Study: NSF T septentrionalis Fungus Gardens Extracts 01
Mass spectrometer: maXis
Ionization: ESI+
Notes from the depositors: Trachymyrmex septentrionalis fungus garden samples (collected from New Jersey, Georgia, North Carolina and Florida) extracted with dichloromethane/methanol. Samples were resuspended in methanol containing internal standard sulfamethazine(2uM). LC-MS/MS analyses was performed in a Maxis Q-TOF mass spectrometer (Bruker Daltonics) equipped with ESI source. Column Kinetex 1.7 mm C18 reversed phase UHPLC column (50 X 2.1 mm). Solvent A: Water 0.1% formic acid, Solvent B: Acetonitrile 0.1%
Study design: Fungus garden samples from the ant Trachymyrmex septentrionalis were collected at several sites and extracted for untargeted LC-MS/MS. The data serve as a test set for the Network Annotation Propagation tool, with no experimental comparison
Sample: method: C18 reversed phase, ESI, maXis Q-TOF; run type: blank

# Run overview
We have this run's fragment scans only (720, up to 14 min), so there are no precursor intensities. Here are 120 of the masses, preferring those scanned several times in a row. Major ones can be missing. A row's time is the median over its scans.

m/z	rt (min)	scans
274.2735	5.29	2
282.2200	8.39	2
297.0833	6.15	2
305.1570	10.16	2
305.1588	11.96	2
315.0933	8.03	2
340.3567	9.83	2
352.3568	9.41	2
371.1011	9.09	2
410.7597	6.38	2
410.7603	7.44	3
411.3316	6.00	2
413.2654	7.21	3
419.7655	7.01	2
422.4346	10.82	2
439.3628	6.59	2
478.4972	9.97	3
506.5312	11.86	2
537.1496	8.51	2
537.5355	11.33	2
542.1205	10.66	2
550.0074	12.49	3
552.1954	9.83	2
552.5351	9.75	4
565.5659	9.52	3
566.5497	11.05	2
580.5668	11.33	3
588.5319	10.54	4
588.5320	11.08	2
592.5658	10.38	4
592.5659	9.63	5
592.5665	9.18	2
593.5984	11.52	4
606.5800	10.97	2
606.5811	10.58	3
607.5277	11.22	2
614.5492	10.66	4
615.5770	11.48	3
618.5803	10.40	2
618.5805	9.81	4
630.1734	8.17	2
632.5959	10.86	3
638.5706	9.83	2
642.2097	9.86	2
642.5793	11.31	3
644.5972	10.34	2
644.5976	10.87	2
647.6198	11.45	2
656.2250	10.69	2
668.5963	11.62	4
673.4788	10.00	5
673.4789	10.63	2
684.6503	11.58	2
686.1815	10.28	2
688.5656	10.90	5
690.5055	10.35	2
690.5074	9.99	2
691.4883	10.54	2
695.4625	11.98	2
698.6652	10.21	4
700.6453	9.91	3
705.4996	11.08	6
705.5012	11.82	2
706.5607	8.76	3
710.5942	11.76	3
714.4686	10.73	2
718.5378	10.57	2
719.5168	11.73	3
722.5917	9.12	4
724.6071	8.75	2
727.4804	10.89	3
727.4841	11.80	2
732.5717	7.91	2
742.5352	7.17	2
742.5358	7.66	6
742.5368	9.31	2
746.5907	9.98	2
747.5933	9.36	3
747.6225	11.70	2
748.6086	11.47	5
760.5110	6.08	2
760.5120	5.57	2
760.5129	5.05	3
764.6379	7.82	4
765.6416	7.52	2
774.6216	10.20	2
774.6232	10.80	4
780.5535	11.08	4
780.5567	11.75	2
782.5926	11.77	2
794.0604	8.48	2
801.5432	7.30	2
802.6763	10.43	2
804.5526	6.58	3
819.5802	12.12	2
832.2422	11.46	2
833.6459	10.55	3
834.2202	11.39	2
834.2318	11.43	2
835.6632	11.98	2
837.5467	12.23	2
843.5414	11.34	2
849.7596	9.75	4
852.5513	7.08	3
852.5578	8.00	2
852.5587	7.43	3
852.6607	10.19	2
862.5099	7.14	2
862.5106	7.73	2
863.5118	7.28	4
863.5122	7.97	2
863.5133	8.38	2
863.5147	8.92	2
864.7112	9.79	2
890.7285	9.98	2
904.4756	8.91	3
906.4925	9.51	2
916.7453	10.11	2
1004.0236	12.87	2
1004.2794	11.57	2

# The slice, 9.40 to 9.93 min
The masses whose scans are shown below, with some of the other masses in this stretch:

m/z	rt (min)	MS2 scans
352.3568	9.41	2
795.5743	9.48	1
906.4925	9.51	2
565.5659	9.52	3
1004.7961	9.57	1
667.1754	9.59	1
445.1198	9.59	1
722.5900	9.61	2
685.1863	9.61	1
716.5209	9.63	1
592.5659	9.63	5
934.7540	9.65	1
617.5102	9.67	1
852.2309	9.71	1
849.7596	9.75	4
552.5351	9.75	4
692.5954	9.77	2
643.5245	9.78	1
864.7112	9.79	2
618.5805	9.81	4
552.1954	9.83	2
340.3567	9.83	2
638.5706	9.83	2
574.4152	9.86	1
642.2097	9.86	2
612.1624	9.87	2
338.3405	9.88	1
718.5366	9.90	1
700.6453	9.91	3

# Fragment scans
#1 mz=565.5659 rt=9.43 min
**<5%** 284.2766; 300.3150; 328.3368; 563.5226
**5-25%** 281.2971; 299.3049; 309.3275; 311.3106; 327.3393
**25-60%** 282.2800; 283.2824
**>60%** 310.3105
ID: [M+H]+ of C36H72N2O2; probably N-[2-(hexadecanoylamino)ethyl]octadecanamide, CCCCCCCCCCCCCCCCCC(=O)NCCNC(=O)CCCCCCCCCCCCCCC or a near isomer. Estimated probability 0.74. Class: Fatty Acyls. A better scan would help confirm this.
Annotated peaks:
m/z 282.2800 C18H36NO+
m/z 299.3049 C18H39N2O+
m/z 309.3275 C20H41N2+
m/z 310.3105 C20H40NO+

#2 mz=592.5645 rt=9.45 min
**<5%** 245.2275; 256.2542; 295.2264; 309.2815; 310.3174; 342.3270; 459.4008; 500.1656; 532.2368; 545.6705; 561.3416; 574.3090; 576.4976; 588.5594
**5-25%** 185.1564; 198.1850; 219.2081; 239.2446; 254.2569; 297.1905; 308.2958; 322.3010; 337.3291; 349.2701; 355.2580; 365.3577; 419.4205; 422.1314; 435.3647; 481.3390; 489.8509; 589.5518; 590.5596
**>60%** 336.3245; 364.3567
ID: Ion formula probably C38H74NO3+. A better scan would help confirm this. Estimated probability 0.79.
Annotated peaks:
m/z 198.1850 C12H24NO+
m/z 308.2958 C20H38NO+
m/z 336.3245 C22H42NO+
m/z 364.3567 C24H46NO+

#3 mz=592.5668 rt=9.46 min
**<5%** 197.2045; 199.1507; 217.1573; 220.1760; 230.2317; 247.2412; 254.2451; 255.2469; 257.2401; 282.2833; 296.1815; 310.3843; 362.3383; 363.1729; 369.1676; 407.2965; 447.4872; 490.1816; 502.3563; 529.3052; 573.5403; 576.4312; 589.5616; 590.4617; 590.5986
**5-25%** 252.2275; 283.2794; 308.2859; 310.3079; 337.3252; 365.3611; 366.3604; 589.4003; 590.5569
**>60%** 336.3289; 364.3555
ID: Ion formula probably C38H74NO3+. A better scan would help confirm this.

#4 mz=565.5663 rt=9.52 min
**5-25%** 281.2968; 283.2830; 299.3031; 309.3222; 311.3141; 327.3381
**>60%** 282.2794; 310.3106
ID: [M+H]+ of C36H72N2O2; probably N-[2-(hexadecanoylamino)ethyl]octadecanamide, CCCCCCCCCCCCCCCCCC(=O)NCCNC(=O)CCCCCCCCCCCCCCC or a near isomer. Estimated probability 0.74. Class: Fatty Acyls. A better scan would help confirm this.
Annotated peaks:
m/z 282.2794 C18H36NO+
m/z 310.3106 C20H40NO+
m/z 327.3381 C20H43N2O+

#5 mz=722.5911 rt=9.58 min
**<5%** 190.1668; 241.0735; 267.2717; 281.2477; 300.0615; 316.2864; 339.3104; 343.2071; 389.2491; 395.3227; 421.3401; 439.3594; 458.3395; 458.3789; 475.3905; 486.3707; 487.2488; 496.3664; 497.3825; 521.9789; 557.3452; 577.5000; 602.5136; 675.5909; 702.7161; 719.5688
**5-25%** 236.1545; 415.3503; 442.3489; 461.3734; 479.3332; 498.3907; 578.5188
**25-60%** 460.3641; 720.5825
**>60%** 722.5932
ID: Ion formula probably C43H80NO7+.

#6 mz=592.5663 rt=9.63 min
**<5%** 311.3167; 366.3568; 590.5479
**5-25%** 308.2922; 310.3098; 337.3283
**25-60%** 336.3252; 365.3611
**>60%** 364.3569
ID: Ion formula probably C38H74NO3+. A better scan would help confirm this. Estimated probability 0.79.
Annotated peaks:
m/z 310.3098 C20H40NO+
m/z 336.3252 C22H42NO+
m/z 364.3569 C24H46NO+

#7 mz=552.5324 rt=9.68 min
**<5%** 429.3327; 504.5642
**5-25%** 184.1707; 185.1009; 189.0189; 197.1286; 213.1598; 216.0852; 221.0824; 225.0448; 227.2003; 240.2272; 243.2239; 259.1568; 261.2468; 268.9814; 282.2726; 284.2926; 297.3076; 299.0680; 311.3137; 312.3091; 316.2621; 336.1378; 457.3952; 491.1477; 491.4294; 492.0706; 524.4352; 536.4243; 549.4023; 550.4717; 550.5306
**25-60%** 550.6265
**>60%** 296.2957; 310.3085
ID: Ion formula probably C35H70NO3+. A better scan would help confirm this.

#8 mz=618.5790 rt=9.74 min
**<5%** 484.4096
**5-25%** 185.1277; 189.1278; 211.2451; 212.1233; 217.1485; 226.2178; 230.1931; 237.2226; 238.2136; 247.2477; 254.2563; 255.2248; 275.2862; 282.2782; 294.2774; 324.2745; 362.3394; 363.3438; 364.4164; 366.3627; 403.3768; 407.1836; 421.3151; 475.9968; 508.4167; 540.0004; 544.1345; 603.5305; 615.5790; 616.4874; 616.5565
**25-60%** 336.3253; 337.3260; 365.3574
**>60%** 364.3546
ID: Ion formula probably C40H76NO3+. A better scan would help confirm this.

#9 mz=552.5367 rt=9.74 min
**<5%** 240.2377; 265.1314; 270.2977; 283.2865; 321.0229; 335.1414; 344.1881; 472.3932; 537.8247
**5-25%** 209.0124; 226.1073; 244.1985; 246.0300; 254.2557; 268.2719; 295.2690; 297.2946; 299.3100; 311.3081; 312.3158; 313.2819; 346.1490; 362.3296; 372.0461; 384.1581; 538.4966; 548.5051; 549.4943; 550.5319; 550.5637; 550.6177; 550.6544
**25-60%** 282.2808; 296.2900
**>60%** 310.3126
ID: Ion formula probably C35H70NO3+. A better scan would help confirm this.

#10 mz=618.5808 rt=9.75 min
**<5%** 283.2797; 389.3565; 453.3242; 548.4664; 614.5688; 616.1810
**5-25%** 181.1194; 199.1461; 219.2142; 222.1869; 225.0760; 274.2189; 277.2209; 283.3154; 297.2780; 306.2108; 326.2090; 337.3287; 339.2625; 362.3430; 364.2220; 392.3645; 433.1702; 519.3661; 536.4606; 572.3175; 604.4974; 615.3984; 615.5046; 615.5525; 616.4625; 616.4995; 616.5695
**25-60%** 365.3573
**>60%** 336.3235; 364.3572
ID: Ion formula probably C40H76NO3+.

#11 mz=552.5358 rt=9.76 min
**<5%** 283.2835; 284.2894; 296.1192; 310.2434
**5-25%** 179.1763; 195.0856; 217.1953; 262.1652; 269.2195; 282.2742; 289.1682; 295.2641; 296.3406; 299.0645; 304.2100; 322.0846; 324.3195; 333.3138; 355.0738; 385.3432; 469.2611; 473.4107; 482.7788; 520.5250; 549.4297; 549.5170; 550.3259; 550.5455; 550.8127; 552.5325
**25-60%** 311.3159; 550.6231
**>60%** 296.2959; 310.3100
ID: Ion formula probably C35H70NO3+.

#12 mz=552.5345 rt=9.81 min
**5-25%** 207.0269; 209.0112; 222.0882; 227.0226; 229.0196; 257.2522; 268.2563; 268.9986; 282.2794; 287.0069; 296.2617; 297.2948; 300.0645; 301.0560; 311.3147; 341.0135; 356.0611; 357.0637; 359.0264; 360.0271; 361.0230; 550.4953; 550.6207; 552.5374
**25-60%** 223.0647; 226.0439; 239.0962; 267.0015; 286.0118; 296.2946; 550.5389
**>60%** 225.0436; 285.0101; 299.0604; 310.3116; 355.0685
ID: Ion formula probably C35H70NO3+. Some main peaks are unassigned, so the spectrum may be mixed.

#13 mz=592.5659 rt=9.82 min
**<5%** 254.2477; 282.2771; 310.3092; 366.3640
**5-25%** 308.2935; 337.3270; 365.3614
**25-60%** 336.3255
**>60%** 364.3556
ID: Ion C38H74NO3+, likely [M+H]+ of C38H73NO3; structure open. Estimated probability 0.74.
Annotated peaks:
m/z 308.2935 C20H38NO+
m/z 336.3255 C22H42NO+
m/z 364.3556 C24H46NO+

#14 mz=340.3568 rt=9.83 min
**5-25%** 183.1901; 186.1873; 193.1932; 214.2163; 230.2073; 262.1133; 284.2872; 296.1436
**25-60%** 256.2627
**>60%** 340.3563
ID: Ion formula probably C22H46NO+.

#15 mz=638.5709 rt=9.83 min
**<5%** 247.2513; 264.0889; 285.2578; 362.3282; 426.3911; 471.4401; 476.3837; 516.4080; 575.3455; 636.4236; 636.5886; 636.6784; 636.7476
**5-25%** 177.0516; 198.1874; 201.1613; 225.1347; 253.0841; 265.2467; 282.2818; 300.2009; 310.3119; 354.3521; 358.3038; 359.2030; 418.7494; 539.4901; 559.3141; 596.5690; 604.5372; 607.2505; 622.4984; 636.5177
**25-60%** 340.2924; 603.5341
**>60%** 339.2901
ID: Lipid: DG 18:1_18:1 (C39H72O5, [M+NH4]+).
Annotated peaks:
m/z 285.2578 C21H33+
m/z 339.2901 C21H39O3+
m/z 471.4401 C29H59O4+ loss of C10H17NO
m/z 603.5341 C39H71O4+ loss of H2O + NH3

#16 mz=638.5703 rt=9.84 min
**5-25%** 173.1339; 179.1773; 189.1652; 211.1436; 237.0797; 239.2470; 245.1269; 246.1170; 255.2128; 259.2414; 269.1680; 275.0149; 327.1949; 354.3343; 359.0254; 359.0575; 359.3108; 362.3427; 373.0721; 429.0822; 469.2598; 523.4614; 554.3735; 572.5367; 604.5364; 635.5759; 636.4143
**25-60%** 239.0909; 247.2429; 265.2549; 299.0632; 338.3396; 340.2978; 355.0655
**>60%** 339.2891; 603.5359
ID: [M+NH4]+ of DG 18:1_18:1, C39H72O5 (rule-based lipid annotation).
Annotated peaks:
m/z 247.2429 C18H31+
m/z 259.2414 C19H31+
m/z 339.2891 C21H39O3+
m/z 362.3427 C24H44NO+
m/z 603.5359 C39H71O4+ loss of H2O + NH3

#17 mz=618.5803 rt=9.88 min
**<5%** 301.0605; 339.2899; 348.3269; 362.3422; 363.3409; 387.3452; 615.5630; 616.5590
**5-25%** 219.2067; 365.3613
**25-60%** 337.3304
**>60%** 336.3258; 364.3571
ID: Ion formula probably C40H76NO3+. Estimated probability 0.81.
Annotated peaks:
m/z 336.3258 C22H42NO+
m/z 339.2899 C21H39O3+
m/z 362.3422 C24H44NO+
m/z 364.3571 C24H46NO+

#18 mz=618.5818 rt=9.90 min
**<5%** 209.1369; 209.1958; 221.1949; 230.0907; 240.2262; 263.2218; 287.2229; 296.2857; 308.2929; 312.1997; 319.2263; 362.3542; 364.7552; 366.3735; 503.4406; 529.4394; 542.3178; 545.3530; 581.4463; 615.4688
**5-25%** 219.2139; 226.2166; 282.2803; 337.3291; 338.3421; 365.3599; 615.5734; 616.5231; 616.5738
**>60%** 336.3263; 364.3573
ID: Ion formula probably C40H76NO3+. Estimated probability 0.59.
Annotated peaks:
m/z 226.2166 C14H28NO+
m/z 336.3263 C22H42NO+
m/z 338.3421 C22H44NO+
m/z 364.3573 C24H46NO+

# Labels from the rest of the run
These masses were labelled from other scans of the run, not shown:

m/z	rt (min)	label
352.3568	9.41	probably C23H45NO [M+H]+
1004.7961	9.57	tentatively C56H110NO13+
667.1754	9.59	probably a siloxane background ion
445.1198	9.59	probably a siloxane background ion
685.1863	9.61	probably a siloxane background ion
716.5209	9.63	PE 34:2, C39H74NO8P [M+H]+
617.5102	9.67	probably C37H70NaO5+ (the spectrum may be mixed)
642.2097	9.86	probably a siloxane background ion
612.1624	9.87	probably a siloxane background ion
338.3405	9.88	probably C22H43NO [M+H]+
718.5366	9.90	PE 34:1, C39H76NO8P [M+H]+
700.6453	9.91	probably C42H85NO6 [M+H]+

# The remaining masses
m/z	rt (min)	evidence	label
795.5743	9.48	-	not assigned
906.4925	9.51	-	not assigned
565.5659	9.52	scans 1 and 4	likely N-[2-(hexadecanoylamino)ethyl]octadecanamide or an isomer, C36H72N2O2 [M+H]+, usually a lab contaminant
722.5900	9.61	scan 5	tentatively C43H80NO7+
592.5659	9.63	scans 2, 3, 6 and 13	probably C38H73NO3 [M+H]+
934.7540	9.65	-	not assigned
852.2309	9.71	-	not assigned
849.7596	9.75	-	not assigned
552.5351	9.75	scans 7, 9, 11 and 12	tentatively C35H70NO3+
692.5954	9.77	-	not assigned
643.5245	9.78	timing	probably [M+Na]+ of the molecule that gives 638.5706 (DG 18:1_18:1)
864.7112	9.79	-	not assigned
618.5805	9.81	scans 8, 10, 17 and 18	tentatively C40H76NO3+
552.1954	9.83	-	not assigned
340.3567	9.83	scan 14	tentatively C22H46NO+
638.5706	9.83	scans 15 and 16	DG 18:1_18:1, C39H72O5 [M+NH4]+
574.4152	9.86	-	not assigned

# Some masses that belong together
- At 9.83 min, 2 masses probably come from one molecule, DG 18:1_18:1 (C39H72O5): 638.5706 [M+NH4]+ and 643.5245 [M+Na]+.